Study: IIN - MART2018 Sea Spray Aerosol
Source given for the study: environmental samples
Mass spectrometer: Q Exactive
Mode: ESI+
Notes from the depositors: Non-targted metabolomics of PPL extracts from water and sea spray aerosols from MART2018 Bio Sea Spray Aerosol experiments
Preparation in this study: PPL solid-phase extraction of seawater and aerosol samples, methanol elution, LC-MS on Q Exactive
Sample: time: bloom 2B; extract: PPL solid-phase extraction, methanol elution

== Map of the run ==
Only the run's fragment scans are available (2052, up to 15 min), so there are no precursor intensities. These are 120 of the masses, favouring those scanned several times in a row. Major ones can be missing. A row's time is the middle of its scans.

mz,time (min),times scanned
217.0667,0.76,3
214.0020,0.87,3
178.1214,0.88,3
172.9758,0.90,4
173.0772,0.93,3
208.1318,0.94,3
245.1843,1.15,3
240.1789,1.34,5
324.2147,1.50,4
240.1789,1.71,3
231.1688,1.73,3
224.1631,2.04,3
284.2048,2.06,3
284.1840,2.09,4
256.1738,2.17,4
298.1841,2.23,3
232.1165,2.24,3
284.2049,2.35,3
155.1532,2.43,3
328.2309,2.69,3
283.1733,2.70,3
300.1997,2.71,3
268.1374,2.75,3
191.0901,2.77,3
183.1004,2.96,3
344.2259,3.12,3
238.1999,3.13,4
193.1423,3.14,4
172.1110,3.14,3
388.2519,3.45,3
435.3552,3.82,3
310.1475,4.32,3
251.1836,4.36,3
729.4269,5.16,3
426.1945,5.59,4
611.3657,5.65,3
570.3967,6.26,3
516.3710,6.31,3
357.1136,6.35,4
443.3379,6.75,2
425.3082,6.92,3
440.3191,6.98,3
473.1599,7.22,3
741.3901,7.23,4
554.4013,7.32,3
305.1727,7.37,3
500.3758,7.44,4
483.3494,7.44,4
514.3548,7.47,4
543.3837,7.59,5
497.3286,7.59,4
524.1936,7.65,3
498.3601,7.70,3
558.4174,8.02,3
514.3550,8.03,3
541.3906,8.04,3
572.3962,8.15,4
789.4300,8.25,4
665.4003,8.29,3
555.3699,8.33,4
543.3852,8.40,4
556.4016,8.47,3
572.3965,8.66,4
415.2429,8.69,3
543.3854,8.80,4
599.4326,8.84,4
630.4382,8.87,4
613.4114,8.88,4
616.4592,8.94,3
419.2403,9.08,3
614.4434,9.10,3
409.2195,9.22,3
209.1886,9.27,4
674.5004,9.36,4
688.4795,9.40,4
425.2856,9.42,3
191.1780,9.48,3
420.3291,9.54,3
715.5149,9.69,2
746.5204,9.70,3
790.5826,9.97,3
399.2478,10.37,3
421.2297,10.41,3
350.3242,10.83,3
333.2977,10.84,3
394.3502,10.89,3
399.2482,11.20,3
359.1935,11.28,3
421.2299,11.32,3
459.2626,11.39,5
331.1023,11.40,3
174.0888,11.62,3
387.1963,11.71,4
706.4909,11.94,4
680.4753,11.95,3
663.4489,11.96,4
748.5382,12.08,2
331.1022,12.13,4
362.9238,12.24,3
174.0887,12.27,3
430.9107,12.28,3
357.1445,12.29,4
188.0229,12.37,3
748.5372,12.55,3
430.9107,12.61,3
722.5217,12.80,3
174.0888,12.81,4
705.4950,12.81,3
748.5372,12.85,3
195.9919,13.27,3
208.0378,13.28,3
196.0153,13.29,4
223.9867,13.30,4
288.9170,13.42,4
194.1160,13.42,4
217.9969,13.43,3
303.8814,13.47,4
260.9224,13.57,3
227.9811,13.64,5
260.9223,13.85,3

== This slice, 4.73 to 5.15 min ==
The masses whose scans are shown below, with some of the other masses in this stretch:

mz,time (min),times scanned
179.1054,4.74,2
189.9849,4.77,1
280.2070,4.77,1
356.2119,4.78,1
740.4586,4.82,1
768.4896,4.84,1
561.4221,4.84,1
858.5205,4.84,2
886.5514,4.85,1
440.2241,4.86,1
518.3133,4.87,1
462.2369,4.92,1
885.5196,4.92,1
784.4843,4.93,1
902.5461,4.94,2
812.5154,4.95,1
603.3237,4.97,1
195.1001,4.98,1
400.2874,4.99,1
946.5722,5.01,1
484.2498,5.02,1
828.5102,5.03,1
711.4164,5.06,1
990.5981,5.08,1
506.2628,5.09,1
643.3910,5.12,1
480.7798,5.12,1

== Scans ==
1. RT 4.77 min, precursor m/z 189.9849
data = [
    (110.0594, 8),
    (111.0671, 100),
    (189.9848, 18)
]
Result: C6H9BrNO+; most likely C6H8BrNO as [M+H]+. No structure assigned. Estimated probability 0.71.
Peaks:
  110.0594 = C6H8NO+ loss of HBr
  189.9848 = precursor

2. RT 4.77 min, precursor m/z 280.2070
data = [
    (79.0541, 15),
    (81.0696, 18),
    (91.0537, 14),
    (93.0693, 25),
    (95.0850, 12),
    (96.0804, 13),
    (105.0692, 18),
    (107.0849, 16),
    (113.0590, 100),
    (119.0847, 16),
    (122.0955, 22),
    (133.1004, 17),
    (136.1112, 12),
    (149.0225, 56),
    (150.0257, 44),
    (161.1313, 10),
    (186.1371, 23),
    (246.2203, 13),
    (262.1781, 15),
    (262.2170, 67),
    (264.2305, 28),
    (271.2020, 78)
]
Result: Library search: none. No confident formula. Losses from the precursor: H2S to 246.2203. Fragments with one fitting formula: 161.1313 C12H17+, 136.1112 C9H14N+, 133.1004 C10H13+, 122.0955 C8H12N+, 119.0847 C9H11+, 107.0849 C8H11+, 105.0692 C8H9+, 96.0804 C6H10N+, 95.0850 C7H11+, 93.0693 C7H9+, 91.0537 C7H7+, 81.0696 C6H9+, 79.0541 C6H7+.

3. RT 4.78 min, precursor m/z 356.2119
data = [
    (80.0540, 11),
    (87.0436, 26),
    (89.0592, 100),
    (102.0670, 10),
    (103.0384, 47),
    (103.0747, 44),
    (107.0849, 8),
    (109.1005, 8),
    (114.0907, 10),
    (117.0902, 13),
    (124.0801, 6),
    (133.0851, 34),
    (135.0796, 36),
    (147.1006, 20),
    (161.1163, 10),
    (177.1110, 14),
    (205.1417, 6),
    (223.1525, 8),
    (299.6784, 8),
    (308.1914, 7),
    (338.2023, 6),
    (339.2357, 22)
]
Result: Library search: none. No confident formula. Fragments with one fitting formula: 147.1006 C7H15O3+, 135.0796 C9H11O+, 133.0851 C6H13O3+, 117.0902 C6H13O2+, 114.0907 C6H12NO+, 109.1005 C8H13+, 107.0849 C8H11+, 103.0747 C5H11O2+, 103.0384 C4H7O3+, 89.0592 C4H9O2+, 87.0436 C4H7O2+.

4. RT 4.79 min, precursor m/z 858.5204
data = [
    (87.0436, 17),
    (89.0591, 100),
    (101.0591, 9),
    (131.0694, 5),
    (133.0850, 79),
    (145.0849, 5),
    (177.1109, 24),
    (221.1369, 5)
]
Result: Best ion formula, uncertain: C37H80NO20+. Estimated probability 0.69.
Peaks:
  87.0436 = C4H7O2+
  89.0591 = C4H9O2+
  101.0591 = C5H9O2+
  131.0694 = C6H11O3+
  133.0850 = C6H13O3+
  145.0849 = C7H13O3+
  177.1109 = C8H17O4+
  221.1369 = C10H21O5+

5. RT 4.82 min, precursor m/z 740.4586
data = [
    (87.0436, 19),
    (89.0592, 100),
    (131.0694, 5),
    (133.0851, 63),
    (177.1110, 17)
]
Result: Likely HO-PEG16-OH, OCCOCCOCCOCCOCCOCCOCCOCCOCCOCCOCCOCCOCCOCCOCCOCCO (C32H66O17, [M+NH4]+). Estimated probability 0.84. Class: Organooxygen compounds.
Ranked candidates for C32H66O17 [M+NH4]+:
  HO-PEG16-OH, OCCOCCOCCOCCOCCOCCOCCOCCOCCOCCOCCOCCOCCOCCOCCOCCO, p=84%
  not listed, p=16%
Peaks:
  87.0436 = C4H7O2+
  89.0592 = C4H9O2+ (piece *CCOCCO)
  131.0694 = C6H11O3+
  133.0851 = C6H13O3+ (piece *CCOCCOCCO)
  177.1110 = C8H17O4+ (piece *CCOCCOCCOCCO)

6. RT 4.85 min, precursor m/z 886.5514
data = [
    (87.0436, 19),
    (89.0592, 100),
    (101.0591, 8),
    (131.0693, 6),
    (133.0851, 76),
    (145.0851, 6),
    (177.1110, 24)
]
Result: Best ion formula, uncertain: C39H84NO20+. Estimated probability 0.65.
Ranked candidates for C39H80O20 [M+NH4]+:
  COCCOCCOCCOCCOCCOCCOCCOCCOCCOCCOCCOCCOCCOCCOCCOCCOCCOCCOCCO, p=46%
  not listed, p=54%
Peaks:
  87.0436 = C4H7O2+
  89.0592 = C4H9O2+
  101.0591 = C5H9O2+
  131.0693 = C6H11O3+
  133.0851 = C6H13O3+
  145.0851 = C7H13O3+
  177.1110 = C8H17O4+

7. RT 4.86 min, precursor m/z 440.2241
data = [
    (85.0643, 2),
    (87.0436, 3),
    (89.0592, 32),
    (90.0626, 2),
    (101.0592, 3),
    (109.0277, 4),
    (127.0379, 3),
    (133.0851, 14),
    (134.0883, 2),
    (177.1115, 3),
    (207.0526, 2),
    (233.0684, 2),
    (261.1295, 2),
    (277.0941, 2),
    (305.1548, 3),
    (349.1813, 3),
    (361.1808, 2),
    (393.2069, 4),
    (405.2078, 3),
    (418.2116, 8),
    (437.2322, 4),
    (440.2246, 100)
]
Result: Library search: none. No confident formula. Fragments with one fitting formula: 133.0851 C6H13O3+, 127.0379 C6H7O3+, 109.0277 C6H5O2+, 101.0592 C5H9O2+, 89.0592 C4H9O2+, 87.0436 C4H7O2+.

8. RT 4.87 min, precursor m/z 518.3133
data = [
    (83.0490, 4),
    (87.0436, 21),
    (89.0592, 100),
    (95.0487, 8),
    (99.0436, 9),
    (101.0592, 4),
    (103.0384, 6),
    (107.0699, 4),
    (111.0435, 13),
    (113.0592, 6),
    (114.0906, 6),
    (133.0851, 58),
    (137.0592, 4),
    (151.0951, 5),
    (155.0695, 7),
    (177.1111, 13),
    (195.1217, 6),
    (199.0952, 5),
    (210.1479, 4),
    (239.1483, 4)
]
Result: Best ion formula, uncertain: C22H48NO12+. The call may need more than this one scan. Estimated probability 0.80.
Ranked candidates for C22H44O12 [M+NH4]+:
  COC(=O)CCOCCOCCOCCOCCOCCOCCOCCOCCOCCO, p=18%
  COCCOCCOCCOCCOCCOCCOCCOCCOCCOCC(=O)OC, p=5%
  CCOC(=O)COCCOCCOCCOCCOCCOCCOCCOCCOCCO (in silico), p=3%
  not listed, p=74%
Peaks:
  83.0490 = C5H7O+
  87.0436 = C4H7O2+
  89.0592 = C4H9O2+
  95.0487 = C6H7O+
  99.0436 = C5H7O2+
  101.0592 = C5H9O2+
  103.0384 = C4H7O3+
  107.0699 = C4H11O3+
  111.0435 = C6H7O2+
  113.0592 = C6H9O2+
  133.0851 = C6H13O3+
  137.0592 = C8H9O2+
  151.0951 = C6H15O4+
  155.0695 = C8H11O3+
  177.1111 = C8H17O4+
  195.1217 = C8H19O5+
  199.0952 = C10H15O4+
  210.1479 = C12H20NO2+
  239.1483 = C10H23O6+

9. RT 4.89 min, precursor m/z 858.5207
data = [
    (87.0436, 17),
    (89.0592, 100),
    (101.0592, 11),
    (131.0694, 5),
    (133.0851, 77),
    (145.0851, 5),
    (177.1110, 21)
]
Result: Best ion formula, uncertain: C37H80NO20+. Estimated probability 0.69.
Peaks:
  87.0436 = C4H7O2+
  89.0592 = C4H9O2+
  101.0592 = C5H9O2+
  131.0694 = C6H11O3+
  133.0851 = C6H13O3+
  145.0851 = C7H13O3+
  177.1110 = C8H17O4+

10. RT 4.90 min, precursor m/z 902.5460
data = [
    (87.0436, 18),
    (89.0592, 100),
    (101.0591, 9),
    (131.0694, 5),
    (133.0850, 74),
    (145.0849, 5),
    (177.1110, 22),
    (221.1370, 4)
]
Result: Best ion formula, uncertain: C39H84NO21+. Estimated probability 0.61.
Peaks:
  87.0436 = C4H7O2+
  89.0592 = C4H9O2+
  101.0591 = C5H9O2+
  131.0694 = C6H11O3+
  133.0850 = C6H13O3+
  145.0849 = C7H13O3+
  177.1110 = C8H17O4+
  221.1370 = C10H21O5+

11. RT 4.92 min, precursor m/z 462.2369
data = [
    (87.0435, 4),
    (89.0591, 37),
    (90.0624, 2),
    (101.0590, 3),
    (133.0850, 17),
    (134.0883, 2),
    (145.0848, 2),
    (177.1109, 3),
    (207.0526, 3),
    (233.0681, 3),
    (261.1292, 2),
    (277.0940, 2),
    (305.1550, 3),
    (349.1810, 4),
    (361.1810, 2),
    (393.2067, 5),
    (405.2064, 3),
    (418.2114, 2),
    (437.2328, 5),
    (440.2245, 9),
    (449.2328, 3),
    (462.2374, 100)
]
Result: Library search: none. No confident formula. Fragments with one fitting formula: 133.0850 C6H13O3+, 101.0590 C5H9O2+, 89.0591 C4H9O2+, 87.0435 C4H7O2+.

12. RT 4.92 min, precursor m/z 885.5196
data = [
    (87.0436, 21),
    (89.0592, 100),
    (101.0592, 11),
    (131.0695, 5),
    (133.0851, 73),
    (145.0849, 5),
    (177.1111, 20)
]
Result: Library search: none. No confident formula. Fragments with one fitting formula: 145.0849 C7H13O3+, 133.0851 C6H13O3+, 131.0695 C6H11O3+, 101.0592 C5H9O2+, 89.0592 C4H9O2+, 87.0436 C4H7O2+.

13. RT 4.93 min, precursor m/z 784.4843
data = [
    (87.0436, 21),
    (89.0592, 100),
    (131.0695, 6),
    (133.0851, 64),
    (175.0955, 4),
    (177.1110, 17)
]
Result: Likely HO-PEG17-OH, OCCOCCOCCOCCOCCOCCOCCOCCOCCOCCOCCOCCOCCOCCOCCOCCOCCO (C34H70O18, [M+NH4]+). Estimated probability 0.87. Class: Organooxygen compounds.
Ranked candidates for C34H70O18 [M+NH4]+:
  HO-PEG17-OH, OCCOCCOCCOCCOCCOCCOCCOCCOCCOCCOCCOCCOCCOCCOCCOCCOCCO, p=87%
  not listed, p=13%
Peaks:
  87.0436 = C4H7O2+
  89.0592 = C4H9O2+ (piece *CCOCCO)
  131.0695 = C6H11O3+
  133.0851 = C6H13O3+ (piece *CCOCCOCCO)
  175.0955 = C8H15O4+
  177.1110 = C8H17O4+ (piece *CCOCCOCCOCCO)

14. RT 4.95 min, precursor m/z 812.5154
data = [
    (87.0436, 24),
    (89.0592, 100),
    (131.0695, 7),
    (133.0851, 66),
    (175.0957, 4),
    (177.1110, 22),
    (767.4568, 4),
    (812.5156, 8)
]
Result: C36H78NO18+; most likely C36H74O18 as [M+NH4]+. No structure assigned. Estimated probability 0.89. Class: Organooxygen compounds.
Peaks:
  87.0436 = C4H7O2+
  89.0592 = C4H9O2+
  131.0695 = C6H11O3+
  133.0851 = C6H13O3+
  175.0957 = C8H15O4+
  177.1110 = C8H17O4+
  767.4568 = C34H71O18+ loss of C2H7N
  812.5156 = precursor

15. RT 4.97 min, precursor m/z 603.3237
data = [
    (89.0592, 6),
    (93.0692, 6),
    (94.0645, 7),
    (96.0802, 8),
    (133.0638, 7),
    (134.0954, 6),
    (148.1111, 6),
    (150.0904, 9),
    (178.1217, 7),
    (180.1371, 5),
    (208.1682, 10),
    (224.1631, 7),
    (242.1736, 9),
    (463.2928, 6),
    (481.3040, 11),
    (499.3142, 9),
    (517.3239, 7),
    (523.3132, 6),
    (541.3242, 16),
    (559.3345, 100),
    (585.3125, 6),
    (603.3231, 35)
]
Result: Best ion formula, uncertain: C32H47N2O9+. Estimated probability 0.59.
Peaks:
  93.0692 = C7H9+
  94.0645 = C6H8N+
  96.0802 = C6H10N+
  133.0638 = C9H9O+
  134.0954 = C9H12N+
  148.1111 = C10H14N+
  150.0904 = C9H12NO+
  178.1217 = C11H16NO+
  180.1371 = C11H18NO+
  208.1682 = C13H22NO+
  224.1631 = C13H22NO2+
  242.1736 = C13H24NO3+
  463.2928 = C29H39N2O3+
  481.3040 = C29H41N2O4+
  499.3142 = C29H43N2O5+
  517.3239 = C29H45N2O6+ loss of C3H2O3
  523.3132 = C31H43N2O5+ loss of CH4O4
  541.3242 = C31H45N2O6+ loss of CH2O3
  559.3345 = C31H47N2O7+ loss of CO2
  585.3125 = C32H45N2O8+ loss of H2O
  603.3231 = precursor

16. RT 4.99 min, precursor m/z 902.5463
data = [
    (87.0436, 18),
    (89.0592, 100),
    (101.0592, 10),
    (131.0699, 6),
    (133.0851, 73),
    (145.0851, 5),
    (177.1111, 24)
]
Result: Best ion formula, uncertain: C39H84NO21+. Estimated probability 0.61.
Peaks:
  87.0436 = C4H7O2+
  89.0592 = C4H9O2+
  101.0592 = C5H9O2+
  131.0699 = C6H11O3+
  133.0851 = C6H13O3+
  145.0851 = C7H13O3+
  177.1111 = C8H17O4+

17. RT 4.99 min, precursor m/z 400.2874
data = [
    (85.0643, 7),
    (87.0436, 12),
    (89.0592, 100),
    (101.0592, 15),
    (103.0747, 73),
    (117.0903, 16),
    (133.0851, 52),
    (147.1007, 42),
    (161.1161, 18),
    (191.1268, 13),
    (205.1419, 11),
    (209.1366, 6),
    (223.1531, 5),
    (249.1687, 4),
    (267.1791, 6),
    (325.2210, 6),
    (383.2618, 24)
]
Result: C18H42NO8+; most likely C18H38O8 as [M+NH4]+. No structure assigned. Estimated probability 0.85. Class: Organooxygen compounds.
Peaks:
  85.0643 = C5H9O+
  87.0436 = C4H7O2+
  89.0592 = C4H9O2+
  101.0592 = C5H9O2+
  103.0747 = C5H11O2+
  117.0903 = C6H13O2+
  133.0851 = C6H13O3+
  147.1007 = C7H15O3+
  161.1161 = C8H17O3+
  191.1268 = C9H19O4+
  205.1419 = C10H21O4+
  209.1366 = C9H21O5+
  223.1531 = C10H23O5+
  267.1791 = C12H27O6+
  383.2618 = C18H39O8+ loss of NH3

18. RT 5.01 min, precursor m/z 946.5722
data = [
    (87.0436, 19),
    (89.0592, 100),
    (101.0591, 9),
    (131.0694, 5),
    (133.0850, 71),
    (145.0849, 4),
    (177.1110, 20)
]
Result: C41H88NO22+; most likely C41H84O22 as [M+NH4]+. No structure assigned. Estimated probability 0.74.
Peaks:
  87.0436 = C4H7O2+
  89.0592 = C4H9O2+
  101.0591 = C5H9O2+
  131.0694 = C6H11O3+
  133.0850 = C6H13O3+
  145.0849 = C7H13O3+
  177.1110 = C8H17O4+

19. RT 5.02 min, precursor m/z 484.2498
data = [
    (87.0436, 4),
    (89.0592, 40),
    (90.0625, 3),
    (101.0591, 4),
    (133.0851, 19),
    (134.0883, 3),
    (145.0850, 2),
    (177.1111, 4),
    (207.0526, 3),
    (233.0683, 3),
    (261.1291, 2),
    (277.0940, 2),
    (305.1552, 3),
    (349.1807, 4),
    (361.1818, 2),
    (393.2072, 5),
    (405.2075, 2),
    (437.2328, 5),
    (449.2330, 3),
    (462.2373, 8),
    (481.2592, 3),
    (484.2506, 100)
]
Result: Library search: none. No confident formula. Fragments with one fitting formula: 133.0851 C6H13O3+, 101.0591 C5H9O2+, 89.0592 C4H9O2+, 87.0436 C4H7O2+.

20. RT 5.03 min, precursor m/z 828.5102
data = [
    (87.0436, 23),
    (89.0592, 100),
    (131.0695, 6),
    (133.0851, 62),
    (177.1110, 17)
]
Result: Likely OCCOCCOCCOCCOCCOCCOCCOCCOCCOCCOCCOCCOCCOCCOCCOCCOCCOCCO (C36H74O19, [M+NH4]+). Estimated probability 0.70. Class: Organooxygen compounds.
Ranked candidates for C36H74O19 [M+NH4]+:
  OCCOCCOCCOCCOCCOCCOCCOCCOCCOCCOCCOCCOCCOCCOCCOCCOCCOCCO, p=70%
  not listed, p=30%
Peaks:
  87.0436 = C4H7O2+
  89.0592 = C4H9O2+ (piece *CCOCCO)
  131.0695 = C6H11O3+
  133.0851 = C6H13O3+ (piece *CCOCCOCCO)
  177.1110 = C8H17O4+ (piece *CCOCCOCCOCCO)

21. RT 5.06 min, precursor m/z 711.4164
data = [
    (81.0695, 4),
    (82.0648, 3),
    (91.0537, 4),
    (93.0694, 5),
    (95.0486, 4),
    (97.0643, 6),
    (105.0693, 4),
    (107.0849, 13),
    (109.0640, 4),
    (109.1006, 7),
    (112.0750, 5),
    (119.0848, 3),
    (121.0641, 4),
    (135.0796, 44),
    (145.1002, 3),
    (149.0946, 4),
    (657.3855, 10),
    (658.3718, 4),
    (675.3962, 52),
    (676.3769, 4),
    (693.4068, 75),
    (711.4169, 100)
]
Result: Best ion formula, uncertain: C40H59N2O9+. Estimated probability 0.58.
Peaks:
  81.0695 = C6H9+
  82.0648 = C5H8N+
  91.0537 = C7H7+
  93.0694 = C7H9+
  95.0486 = C6H7O+
  97.0643 = C6H9O+
  105.0693 = C8H9+
  107.0849 = C8H11+
  109.0640 = C7H9O+
  109.1006 = C8H13+
  112.0750 = C6H10NO+
  119.0848 = C9H11+
  121.0641 = C8H9O+
  135.0796 = C9H11O+
  145.1002 = C11H13+
  149.0946 = C10H13O+
  657.3855 = C40H53N2O6+ loss of 3 H2O
  675.3962 = C40H55N2O7+ loss of 2 H2O
  693.4068 = C40H57N2O8+ loss of H2O
  711.4169 = precursor

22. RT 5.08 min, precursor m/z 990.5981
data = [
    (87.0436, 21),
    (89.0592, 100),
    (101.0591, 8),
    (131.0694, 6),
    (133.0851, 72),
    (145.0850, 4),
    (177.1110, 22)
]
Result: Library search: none. No confident formula. Fragments with one fitting formula: 133.0851 C6H13O3+, 131.0694 C6H11O3+, 101.0591 C5H9O2+, 89.0592 C4H9O2+, 87.0436 C4H7O2+.

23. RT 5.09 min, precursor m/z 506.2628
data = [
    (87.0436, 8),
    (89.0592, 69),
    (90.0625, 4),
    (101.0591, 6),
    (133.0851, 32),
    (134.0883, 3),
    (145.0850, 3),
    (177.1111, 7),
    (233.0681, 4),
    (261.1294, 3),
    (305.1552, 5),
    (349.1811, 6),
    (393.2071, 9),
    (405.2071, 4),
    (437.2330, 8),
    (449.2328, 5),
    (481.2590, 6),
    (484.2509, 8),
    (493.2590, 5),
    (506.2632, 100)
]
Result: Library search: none. No confident formula. Fragments with one fitting formula: 133.0851 C6H13O3+, 101.0591 C5H9O2+, 89.0592 C4H9O2+, 87.0436 C4H7O2+.

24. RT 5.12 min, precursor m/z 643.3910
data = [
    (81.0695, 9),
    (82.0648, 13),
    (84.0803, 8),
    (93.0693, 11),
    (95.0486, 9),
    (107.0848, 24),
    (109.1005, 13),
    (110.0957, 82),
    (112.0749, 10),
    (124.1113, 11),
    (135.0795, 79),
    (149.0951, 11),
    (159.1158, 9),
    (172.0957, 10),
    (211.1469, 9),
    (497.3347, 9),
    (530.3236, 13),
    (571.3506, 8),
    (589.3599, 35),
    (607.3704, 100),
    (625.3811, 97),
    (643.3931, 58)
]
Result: C36H55N2O8+; most likely C36H54N2O8 as [M+H]+. No structure assigned. Estimated probability 0.85.
Peaks:
  81.0695 = C6H9+
  82.0648 = C5H8N+
  84.0803 = C5H10N+
  93.0693 = C7H9+
  95.0486 = C6H7O+
  107.0848 = C8H11+
  109.1005 = C8H13+
  110.0957 = C7H12N+
  112.0749 = C6H10NO+
  124.1113 = C8H14N+
  135.0795 = C9H11O+
  149.0951 = C10H13O+
  159.1158 = C12H15+
  172.0957 = C8H14NO3+
  211.1469 = C16H19+
  497.3347 = C30H45N2O4+
  530.3236 = C34H44NO4+
  571.3506 = C36H47N2O4+
  589.3599 = C36H49N2O5+ loss of 3 H2O
  607.3704 = C36H51N2O6+ loss of 2 H2O
  625.3811 = C36H53N2O7+ loss of H2O
  643.3931 = precursor

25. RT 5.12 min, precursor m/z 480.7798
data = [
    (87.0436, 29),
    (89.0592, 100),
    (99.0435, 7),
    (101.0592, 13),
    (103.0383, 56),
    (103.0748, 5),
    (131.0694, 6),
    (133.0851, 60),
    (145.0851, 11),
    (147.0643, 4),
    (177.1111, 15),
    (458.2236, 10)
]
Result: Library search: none. No confident formula. Fragments with one fitting formula: 145.0851 C7H13O3+, 133.0851 C6H13O3+, 131.0694 C6H11O3+, 103.0383 C4H7O3+, 101.0592 C5H9O2+, 99.0435 C5H7O2+, 89.0592 C4H9O2+, 87.0436 C4H7O2+.

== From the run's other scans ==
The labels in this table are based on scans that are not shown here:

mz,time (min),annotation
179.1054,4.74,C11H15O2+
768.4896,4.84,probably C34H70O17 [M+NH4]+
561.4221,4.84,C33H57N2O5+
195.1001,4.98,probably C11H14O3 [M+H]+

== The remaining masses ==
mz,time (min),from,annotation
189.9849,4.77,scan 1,probably C6H8BrNO [M+H]+
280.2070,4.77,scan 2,no label
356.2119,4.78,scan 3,no label
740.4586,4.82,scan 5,"likely HO-PEG16-OH, C32H66O17 [M+NH4]+, usually a lab contaminant"
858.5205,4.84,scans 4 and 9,"tentatively C37H80NO20+, in a PEG-type series, so probably a contaminant"
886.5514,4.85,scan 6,tentatively C39H84NO20+
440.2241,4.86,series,"likely an ethoxylated polymer, one of a series 44.026 Da apart in neutral mass"
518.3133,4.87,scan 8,tentatively C22H48NO12+
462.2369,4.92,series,"likely an ethoxylated polymer, one of a series 44.026 Da apart in neutral mass"
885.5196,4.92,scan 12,no label
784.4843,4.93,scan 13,"likely HO-PEG17-OH, C34H70O18 [M+NH4]+, usually a lab contaminant"
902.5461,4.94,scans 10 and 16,"tentatively C39H84NO21+, in a PEG-type series, so probably a contaminant"
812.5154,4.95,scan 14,probably C36H74O18 [M+NH4]+
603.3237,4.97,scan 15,tentatively C32H47N2O9+
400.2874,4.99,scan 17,probably C18H38O8 [M+NH4]+
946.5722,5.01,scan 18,"probably C41H84O22 [M+NH4]+, in a PEG-type series, so probably a contaminant"
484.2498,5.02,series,"likely an ethoxylated polymer, one of a series 44.026 Da apart in neutral mass"
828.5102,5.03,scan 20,"likely OCCOCCOCCOCCOCCOCCOCCOCCOCCOCCOCCOCCOCCOCCOCCOCCOCCOCCO, C36H74O19 [M+NH4]+, usually a lab contaminant"
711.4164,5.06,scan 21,tentatively C40H59N2O9+
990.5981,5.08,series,"likely an ethoxylated polymer, one of a series 44.026 Da apart in neutral mass"
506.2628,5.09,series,"likely an ethoxylated polymer, one of a series 44.026 Da apart in neutral mass"
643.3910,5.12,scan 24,probably C36H54N2O8 [M+H]+
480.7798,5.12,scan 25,no label